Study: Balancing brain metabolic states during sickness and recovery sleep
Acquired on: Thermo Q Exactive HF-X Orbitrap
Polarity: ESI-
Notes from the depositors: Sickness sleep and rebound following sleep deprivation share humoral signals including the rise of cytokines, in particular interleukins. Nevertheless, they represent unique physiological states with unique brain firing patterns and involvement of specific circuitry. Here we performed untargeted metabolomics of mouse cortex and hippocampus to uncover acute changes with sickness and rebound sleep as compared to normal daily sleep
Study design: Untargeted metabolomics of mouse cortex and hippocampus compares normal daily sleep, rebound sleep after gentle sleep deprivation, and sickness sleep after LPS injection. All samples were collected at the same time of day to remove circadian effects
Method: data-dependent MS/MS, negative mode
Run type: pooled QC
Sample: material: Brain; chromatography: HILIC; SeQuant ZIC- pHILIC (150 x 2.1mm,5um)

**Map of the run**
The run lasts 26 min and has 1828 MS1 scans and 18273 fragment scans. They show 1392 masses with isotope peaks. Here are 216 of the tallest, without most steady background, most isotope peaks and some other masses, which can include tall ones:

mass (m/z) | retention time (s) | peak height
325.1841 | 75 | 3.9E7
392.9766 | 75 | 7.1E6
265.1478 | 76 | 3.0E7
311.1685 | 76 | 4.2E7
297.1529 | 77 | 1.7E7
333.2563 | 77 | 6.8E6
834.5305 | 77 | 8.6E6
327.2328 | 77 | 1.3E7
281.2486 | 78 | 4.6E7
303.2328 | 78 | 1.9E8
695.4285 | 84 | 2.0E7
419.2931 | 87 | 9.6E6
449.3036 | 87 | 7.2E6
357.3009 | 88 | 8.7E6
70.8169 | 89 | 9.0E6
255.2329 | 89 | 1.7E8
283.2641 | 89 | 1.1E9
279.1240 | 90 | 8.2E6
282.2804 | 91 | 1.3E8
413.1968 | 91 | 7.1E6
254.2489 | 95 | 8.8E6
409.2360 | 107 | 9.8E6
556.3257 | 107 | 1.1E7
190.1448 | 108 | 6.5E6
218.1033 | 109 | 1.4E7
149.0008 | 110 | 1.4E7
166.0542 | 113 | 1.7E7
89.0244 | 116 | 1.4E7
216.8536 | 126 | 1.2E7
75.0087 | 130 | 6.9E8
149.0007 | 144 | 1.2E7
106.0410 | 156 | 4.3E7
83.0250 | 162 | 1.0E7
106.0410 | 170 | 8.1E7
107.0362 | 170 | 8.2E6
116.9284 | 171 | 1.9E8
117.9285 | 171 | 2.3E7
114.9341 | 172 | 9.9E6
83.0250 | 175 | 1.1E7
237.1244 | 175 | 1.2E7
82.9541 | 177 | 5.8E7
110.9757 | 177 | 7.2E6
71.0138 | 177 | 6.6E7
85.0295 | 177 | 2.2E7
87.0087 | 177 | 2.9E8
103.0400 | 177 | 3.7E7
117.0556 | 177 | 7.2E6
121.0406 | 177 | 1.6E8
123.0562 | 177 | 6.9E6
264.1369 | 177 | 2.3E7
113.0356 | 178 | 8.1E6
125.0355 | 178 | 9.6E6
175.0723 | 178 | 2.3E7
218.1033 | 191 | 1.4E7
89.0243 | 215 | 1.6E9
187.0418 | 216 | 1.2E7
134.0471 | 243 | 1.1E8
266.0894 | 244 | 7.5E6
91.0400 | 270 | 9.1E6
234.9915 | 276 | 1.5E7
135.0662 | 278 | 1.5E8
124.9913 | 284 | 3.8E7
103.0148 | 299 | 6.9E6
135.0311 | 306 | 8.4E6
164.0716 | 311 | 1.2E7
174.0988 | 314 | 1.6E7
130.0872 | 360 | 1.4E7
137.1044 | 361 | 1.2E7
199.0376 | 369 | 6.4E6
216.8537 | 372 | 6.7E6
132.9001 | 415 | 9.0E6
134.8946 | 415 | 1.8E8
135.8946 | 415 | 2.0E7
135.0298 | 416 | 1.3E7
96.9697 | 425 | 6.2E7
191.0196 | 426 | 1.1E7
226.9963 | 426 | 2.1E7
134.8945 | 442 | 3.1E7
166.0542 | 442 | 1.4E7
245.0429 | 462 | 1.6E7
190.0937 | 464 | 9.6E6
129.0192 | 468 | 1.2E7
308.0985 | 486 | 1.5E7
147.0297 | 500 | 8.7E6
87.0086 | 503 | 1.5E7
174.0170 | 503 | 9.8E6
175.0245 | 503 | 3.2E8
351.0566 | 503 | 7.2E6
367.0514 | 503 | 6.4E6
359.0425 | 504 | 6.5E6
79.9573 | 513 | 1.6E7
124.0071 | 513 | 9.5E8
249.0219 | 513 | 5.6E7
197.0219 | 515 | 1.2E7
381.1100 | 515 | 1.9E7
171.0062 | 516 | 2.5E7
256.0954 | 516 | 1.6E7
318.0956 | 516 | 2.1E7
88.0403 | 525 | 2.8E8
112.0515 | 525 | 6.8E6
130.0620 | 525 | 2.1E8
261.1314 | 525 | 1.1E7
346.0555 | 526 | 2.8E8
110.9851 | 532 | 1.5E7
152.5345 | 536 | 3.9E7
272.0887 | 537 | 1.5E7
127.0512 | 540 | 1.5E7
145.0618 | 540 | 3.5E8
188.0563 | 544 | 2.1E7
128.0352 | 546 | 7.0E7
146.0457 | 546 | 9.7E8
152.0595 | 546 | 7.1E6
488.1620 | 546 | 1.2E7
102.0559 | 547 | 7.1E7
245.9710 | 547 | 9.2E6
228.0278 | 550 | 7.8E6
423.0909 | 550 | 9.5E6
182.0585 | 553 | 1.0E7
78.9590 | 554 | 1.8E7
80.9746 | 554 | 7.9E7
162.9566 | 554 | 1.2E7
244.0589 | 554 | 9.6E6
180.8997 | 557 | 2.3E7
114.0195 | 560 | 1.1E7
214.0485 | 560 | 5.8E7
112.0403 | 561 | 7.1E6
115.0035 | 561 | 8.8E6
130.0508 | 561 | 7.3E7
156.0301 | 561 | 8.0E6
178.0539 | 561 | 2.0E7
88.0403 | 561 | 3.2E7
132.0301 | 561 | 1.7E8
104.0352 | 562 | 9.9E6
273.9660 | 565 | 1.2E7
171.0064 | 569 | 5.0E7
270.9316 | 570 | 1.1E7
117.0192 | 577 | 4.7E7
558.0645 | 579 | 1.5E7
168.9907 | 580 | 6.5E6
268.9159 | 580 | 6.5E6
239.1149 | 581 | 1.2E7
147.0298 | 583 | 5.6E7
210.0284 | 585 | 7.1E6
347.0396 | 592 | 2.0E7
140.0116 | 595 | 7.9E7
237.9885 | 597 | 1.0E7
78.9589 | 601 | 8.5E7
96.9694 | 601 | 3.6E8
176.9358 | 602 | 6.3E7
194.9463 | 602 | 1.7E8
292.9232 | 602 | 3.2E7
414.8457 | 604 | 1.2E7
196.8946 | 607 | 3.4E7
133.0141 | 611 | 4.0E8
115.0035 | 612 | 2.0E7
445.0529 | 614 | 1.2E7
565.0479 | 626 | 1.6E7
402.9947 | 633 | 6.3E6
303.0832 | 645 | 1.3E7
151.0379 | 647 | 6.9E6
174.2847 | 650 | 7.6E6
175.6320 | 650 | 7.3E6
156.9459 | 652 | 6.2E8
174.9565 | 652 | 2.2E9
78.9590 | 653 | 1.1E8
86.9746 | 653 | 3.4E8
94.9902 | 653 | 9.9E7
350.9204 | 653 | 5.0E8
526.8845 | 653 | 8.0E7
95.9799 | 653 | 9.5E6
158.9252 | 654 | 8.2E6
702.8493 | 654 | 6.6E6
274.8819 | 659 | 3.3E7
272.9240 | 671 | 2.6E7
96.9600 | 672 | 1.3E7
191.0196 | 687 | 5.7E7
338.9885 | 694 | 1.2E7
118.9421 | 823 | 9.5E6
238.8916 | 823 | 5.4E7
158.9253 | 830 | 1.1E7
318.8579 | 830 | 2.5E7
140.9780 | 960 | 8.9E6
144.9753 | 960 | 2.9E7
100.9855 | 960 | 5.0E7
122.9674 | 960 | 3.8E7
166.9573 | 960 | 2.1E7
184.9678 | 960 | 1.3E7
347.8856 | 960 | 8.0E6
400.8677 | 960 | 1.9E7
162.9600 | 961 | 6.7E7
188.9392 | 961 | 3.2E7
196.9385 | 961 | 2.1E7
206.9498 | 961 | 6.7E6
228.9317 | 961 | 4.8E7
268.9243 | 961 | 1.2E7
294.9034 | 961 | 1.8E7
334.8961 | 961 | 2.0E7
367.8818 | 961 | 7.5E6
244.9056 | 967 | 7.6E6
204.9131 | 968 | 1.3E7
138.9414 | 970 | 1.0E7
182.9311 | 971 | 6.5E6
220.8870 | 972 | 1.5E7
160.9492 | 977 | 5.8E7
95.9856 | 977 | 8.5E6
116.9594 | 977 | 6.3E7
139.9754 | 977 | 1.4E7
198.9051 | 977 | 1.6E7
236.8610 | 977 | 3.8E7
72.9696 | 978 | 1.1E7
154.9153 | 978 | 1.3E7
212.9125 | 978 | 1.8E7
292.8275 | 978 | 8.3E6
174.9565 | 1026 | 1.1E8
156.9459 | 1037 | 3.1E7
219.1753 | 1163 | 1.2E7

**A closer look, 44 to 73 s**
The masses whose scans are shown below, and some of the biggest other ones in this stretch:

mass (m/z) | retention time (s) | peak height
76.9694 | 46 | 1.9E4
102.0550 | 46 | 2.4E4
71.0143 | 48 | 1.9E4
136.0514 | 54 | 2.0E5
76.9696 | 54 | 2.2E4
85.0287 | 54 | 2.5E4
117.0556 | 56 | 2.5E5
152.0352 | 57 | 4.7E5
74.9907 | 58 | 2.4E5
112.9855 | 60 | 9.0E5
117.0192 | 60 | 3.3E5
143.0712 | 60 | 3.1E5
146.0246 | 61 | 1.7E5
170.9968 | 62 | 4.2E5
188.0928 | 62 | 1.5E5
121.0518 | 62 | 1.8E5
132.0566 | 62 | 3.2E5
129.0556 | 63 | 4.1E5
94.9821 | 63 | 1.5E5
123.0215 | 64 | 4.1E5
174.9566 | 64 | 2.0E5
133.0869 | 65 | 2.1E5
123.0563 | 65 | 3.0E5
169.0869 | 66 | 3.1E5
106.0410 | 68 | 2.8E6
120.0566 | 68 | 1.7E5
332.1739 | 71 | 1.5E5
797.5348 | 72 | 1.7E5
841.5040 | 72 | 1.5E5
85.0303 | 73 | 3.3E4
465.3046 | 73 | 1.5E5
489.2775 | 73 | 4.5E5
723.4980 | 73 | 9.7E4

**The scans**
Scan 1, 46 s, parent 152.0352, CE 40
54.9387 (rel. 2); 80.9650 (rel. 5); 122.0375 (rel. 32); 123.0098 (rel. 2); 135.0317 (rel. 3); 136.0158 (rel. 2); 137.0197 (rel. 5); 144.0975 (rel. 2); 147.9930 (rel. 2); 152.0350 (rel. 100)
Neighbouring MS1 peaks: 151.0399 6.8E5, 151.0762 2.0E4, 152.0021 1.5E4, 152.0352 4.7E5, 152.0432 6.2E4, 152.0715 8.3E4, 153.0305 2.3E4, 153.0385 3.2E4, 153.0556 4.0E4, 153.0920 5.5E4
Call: Ion formula C7H6NO3-; adduct and structure open. A better scan would help confirm this.

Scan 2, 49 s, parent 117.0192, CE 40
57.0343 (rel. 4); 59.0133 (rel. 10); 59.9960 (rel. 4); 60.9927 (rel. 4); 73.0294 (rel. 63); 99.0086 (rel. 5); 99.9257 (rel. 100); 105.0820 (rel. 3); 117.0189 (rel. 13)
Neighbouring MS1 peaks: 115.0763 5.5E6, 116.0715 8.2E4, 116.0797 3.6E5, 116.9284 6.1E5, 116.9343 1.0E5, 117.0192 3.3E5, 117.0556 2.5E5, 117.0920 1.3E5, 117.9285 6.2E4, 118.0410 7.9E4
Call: Ion formula C4H5O4-; adduct and structure open. The spectrum may be mixed.

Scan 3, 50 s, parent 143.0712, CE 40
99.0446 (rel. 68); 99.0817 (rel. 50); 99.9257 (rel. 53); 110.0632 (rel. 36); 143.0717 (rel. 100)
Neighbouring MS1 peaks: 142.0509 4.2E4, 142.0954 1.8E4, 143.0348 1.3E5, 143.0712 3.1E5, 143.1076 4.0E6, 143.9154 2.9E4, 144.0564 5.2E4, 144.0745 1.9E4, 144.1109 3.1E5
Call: Ion formula C7H11O3-; adduct and structure open. Estimated probability 0.98.
Annotated peaks: 143.0717 = precursor | 99.0817 = C6H11O- (loss of CO2) | 99.0446 = C5H7O2- (loss of C2H4O)

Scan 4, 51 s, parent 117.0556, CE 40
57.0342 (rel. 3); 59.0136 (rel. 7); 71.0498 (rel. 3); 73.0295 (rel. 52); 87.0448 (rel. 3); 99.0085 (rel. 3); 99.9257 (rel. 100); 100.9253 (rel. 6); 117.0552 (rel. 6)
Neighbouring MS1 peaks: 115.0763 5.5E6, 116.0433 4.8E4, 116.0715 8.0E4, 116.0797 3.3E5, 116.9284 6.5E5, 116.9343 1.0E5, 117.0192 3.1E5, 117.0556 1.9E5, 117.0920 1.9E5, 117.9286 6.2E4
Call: Ion formula C5H9O3-; adduct and structure open. This ion alone may not settle the call. The spectrum may be mixed.

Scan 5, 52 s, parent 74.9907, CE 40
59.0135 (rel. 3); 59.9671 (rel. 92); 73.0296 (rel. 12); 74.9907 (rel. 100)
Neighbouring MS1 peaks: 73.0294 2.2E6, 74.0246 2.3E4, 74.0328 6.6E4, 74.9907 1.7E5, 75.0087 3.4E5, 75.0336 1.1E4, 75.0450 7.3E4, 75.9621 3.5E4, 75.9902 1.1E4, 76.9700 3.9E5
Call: C2H3OS-; most likely C2H4OS as [M-H]-. No structure assigned. Estimated probability 0.88. The spectrum may be mixed.
Structure candidates for C2H4OS [M-H]-, most likely first: Thioacetic acid, CC(=O)S, p=43% | other, p=57%

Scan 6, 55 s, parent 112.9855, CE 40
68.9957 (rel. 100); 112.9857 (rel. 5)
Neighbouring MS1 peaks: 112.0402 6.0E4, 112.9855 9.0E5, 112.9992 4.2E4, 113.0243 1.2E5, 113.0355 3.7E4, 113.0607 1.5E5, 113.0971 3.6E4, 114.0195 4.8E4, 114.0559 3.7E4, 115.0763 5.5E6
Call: Tentatively Trifluoroacetic acid, O=C(O)C(F)(F)F or a related isomer (C2HF3O2, [M-H]-). Estimated probability 0.52. Likely class: Carboxylic acids and derivatives.
Annotated peaks: 112.9857 = precursor | 68.9957 = CF3- (loss of CO2)
Structure candidates for C2HF3O2 [M-H]-, most likely first: Trifluoroacetic acid, O=C(O)C(F)(F)F, p=49% | other, p=51%

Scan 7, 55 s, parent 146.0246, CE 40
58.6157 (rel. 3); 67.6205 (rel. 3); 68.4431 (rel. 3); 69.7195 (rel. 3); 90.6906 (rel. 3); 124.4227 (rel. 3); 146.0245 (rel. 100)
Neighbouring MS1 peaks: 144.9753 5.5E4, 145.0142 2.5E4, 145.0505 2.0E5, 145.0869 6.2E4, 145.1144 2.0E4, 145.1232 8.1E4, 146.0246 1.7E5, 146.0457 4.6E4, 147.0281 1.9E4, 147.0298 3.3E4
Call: Ion formula C8H4NO2-; adduct and structure open. A better scan would help confirm this.

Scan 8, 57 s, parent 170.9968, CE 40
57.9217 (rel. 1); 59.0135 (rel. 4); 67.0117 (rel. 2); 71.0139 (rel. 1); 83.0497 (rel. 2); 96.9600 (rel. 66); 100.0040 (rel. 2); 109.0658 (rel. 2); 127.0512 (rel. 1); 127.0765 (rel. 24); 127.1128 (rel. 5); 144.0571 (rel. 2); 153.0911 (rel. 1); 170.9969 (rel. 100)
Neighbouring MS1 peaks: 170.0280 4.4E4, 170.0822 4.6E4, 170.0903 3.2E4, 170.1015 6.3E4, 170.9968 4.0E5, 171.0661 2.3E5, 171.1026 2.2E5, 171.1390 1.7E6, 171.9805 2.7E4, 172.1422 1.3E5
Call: Ion formula C3H7O6S-; adduct and structure open. Estimated probability 0.91. Likely class: Organic sulfuric acids and derivatives.
Annotated peaks: 170.9969 = precursor | 96.9600 = HO4S- (loss of C3H6O2) | 59.0135 = C2H3O2-

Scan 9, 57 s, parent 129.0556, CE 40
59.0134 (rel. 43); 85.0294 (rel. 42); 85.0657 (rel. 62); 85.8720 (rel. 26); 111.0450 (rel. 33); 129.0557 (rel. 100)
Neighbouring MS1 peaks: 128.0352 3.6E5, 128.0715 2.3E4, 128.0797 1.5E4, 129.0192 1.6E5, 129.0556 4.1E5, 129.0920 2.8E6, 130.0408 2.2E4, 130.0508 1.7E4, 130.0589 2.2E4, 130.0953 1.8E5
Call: Ion formula C6H9O3-; adduct and structure open. Estimated probability 1.00.
Annotated peaks: 129.0557 = precursor | 111.0450 = C6H7O2- (loss of H2O) | 85.0657 = C5H9O- (loss of CO2) | 85.0294 = C4H5O2- (loss of C2H4O) | 59.0134 = C2H3O2- (loss of C4H6O)

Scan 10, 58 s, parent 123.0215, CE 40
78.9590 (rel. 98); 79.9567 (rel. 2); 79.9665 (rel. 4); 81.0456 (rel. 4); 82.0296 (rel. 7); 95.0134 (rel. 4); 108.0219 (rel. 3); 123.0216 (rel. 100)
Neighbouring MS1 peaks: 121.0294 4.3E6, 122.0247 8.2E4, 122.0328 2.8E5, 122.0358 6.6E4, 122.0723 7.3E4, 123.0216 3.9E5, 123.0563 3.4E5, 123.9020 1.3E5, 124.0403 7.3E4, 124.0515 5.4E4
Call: C3H8O3P-; most likely C3H9O3P as [M-H]-. No structure assigned. Estimated probability 0.97. Likely class: Organic phosphonic acids and derivatives.
Annotated peaks: 123.0216 = precursor | 78.9590 = O3P- (loss of C3H8)
Structure candidates for C3H9O3P [M-H]-, most likely first: propylphosphonic acid, CCCP(=O)(O)O, p=28% | propan-2-ylphosphonic acid, CC(C)P(=O)(O)O, p=9% | other, p=63%

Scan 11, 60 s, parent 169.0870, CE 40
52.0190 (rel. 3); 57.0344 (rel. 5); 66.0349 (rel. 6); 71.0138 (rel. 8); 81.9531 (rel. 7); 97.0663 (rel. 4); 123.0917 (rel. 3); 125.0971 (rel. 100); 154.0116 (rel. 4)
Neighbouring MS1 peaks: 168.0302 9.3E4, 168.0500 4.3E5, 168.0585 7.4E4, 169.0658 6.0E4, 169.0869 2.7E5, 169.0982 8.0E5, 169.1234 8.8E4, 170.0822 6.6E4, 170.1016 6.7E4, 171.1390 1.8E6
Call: C9H13O3-; most likely C9H14O3 as [M-H]-. No structure assigned. Estimated probability 0.97.
Annotated peaks: 125.0971 = C8H13O- (loss of CO2) | 97.0663 = C6H9O- (loss of C3H4O2) | 71.0138 = C3H3O2- (loss of C6H10O) | 57.0344 = C3H5O-
Structure candidates for C9H14O3 [M-H]-, most likely first: CC(=O)C1CC(C(=O)O)C1(C)C, p=7% | 2,2-dimethyl-4-oxocyclohexane-1-carboxylic acid, CC1(C)CC(=O)CCC1C(=O)O, p=7% | 3,3-dimethyl-4-oxocyclohexane-1-carboxylic acid, CC1(C)CC(C(=O)O)CCC1=O, p=5% | 2,2-dimethyl-5-oxocyclohexane-1-carboxylic acid, CC1(C)CCC(=O)CC1C(=O)O, p=4% | 1-methyl-2-oxabicyclo[2.2.2]octane-3-carboxylic acid, CC12CCC(CC1)C(C(=O)O)O2, p=3% | other, p=74%

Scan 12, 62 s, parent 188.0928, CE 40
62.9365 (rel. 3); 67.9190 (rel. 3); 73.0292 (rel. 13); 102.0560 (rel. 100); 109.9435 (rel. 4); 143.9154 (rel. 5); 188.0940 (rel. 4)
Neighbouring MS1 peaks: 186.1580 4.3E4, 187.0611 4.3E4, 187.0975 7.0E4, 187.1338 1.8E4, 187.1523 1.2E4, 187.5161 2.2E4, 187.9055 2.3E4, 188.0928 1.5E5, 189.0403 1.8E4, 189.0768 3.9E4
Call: C8H14NO4-; most likely C8H15NO4 as [M-H]-. No structure assigned. Estimated probability 0.99. Likely class: Carboxylic acids and derivatives.
Annotated peaks: 188.0940 = precursor | 102.0560 = C4H8NO2- (loss of C4H6O2) | 73.0292 = C3H5O2-
Structure candidates for C8H15NO4 [M-H]-, most likely first: 3-(2-carboxypropylamino)-2-methylpropanoic acid, CC(CNCC(C)C(=O)O)C(=O)O, p=32% | methyl 3-[(3-methoxy-3-oxopropyl)amino]propanoate, COC(=O)CCNCCC(=O)OC, p=5% | other, p=63%

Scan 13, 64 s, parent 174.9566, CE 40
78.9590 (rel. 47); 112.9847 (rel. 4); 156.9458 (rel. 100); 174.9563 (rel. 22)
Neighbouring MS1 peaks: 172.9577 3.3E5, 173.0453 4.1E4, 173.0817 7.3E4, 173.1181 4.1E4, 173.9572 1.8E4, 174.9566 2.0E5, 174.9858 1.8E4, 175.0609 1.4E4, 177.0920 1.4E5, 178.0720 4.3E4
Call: Tentatively Medronic acid, O=P(O)(O)CP(=O)(O)O or a related isomer (CH6O6P2, [M-H]-). Estimated probability 0.51. Likely class: Organic phosphonic acids and derivatives.
Annotated peaks: 174.9563 = precursor | 156.9458 = CH3O5P2- (loss of H2O) | 78.9590 = O3P- (loss of CH5O3P)
Structure candidates for CH6O6P2 [M-H]-, most likely first: Medronic acid, O=P(O)(O)CP(=O)(O)O, p=46% | [hydroxy(hydroxymethyl)phosphoryl]phosphonic acid, O=P(O)(O)P(=O)(O)CO, p=5% | other, p=49%

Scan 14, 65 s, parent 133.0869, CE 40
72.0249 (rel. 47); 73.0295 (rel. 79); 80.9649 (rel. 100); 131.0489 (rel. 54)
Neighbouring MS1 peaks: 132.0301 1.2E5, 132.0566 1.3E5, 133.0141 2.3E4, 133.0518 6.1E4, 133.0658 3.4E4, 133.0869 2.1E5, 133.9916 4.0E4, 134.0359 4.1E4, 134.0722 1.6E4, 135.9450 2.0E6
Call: C6H13O3-; most likely C6H14O3 as [M-H]-. No structure assigned.

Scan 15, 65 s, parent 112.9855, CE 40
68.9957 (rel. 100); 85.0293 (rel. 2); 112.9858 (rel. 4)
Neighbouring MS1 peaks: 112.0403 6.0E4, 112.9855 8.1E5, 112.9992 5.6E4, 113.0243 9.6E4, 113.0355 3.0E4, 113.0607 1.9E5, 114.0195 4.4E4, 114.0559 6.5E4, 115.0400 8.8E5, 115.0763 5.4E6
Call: Tentatively Trifluoroacetic acid, O=C(O)C(F)(F)F (C2HF3O2, [M-H]-). Estimated probability 0.54. Likely class: Carboxylic acids and derivatives.
Annotated peaks: 112.9858 = precursor | 68.9957 = CF3- (loss of CO2)
Structure candidates for C2HF3O2 [M-H]-, most likely first: Trifluoroacetic acid, O=C(O)C(F)(F)F, p=54% | 2,2-difluoro-2-hydroxyacetyl fluoride, O=C(F)C(O)(F)F, p=10% | 3,3,4-trifluorodioxetane, FC1OOC1(F)F, p=4% | other, p=32%

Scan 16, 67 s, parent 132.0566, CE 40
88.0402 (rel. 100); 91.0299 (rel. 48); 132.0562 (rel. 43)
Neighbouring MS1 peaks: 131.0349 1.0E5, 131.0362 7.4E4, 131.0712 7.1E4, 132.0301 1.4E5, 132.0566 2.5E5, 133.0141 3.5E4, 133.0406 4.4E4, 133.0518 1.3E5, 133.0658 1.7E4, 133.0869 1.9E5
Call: Tentative composition C7H6N3-.

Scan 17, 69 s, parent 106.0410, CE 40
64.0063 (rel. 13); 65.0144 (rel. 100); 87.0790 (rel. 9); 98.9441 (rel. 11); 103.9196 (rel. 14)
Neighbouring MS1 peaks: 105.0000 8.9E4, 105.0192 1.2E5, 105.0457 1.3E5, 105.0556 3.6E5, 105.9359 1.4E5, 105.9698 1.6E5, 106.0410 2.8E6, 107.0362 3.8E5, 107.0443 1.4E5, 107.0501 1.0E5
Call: C5H4N3-; most likely C5H5N3 as [M-H]-. No structure assigned. Estimated probability 0.95.
Annotated peaks: 65.0144 = C3HN2- (loss of C2H3N) | 64.0063 = C3N2-•
Structure candidates for C5H5N3 [M-H]-, most likely first: 5-isocyano-2-methyl-1H-imidazole, [C-]#[N+]c1cnc(C)[nH]1, p=15% | 5H-imidazo[1,2-b]pyrazole, c1cn2[nH]ccc2n1, p=6% | other, p=79%

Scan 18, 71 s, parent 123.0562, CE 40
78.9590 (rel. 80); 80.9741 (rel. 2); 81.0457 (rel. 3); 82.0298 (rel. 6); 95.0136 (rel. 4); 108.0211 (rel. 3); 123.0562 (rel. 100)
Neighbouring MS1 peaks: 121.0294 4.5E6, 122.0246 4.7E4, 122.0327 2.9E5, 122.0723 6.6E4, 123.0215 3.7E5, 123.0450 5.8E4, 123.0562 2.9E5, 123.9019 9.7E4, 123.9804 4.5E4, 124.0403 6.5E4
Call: C6H7N2O-; most likely C6H8N2O as [M-H]-. No structure assigned. The spectrum may be mixed.

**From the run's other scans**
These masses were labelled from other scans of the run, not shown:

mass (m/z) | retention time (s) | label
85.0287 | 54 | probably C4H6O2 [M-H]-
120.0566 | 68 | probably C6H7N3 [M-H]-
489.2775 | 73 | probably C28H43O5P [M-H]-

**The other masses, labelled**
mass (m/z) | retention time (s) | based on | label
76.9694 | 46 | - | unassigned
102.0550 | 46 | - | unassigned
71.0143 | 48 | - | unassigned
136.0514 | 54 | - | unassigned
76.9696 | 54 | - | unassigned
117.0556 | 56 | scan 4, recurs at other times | probably C5H9O3- (the spectrum may be mixed) (perhaps background, or a peak's tail)
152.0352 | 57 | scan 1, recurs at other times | probably C7H6NO3- (perhaps background, or a peak's tail)
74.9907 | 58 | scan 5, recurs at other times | probably C2H4OS [M-H]- (the spectrum may be mixed) (perhaps background, or a peak's tail)
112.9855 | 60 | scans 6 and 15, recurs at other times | tentatively Trifluoroacetic acid or an isomer, C2HF3O2 [M-H]-, usually a lab contaminant (perhaps background, or a peak's tail)
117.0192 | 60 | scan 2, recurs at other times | probably C4H5O4- (the spectrum may be mixed) (perhaps background, or a peak's tail)
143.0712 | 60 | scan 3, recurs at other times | C7H11O3- (perhaps background, or a peak's tail)
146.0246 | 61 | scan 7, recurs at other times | probably C8H4NO2- (perhaps background, or a peak's tail)
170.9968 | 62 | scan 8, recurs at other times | C3H7O6S- (perhaps background, or a peak's tail)
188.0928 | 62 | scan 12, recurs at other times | probably C8H15NO4 [M-H]- (perhaps background, or a peak's tail)
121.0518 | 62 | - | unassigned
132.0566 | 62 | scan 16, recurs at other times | tentatively C7H6N3- (perhaps background, or a peak's tail)
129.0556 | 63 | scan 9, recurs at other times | C6H9O3- (perhaps background, or a peak's tail)
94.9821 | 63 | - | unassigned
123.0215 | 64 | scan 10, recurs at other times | probably C3H9O3P [M-H]- (perhaps background, or a peak's tail)
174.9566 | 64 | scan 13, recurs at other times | tentatively Medronic acid or an isomer, CH6O6P2 [M-H]- (perhaps background, or a peak's tail)
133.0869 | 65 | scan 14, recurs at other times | probably C6H14O3 [M-H]- (perhaps background, or a peak's tail)
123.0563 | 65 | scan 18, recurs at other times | probably C6H8N2O [M-H]- (the spectrum may be mixed) (perhaps background, or a peak's tail)
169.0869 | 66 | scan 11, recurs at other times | probably C9H14O3 [M-H]- (perhaps background, or a peak's tail)
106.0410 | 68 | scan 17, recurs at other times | probably C5H5N3 [M-H]- (perhaps background, or a peak's tail)
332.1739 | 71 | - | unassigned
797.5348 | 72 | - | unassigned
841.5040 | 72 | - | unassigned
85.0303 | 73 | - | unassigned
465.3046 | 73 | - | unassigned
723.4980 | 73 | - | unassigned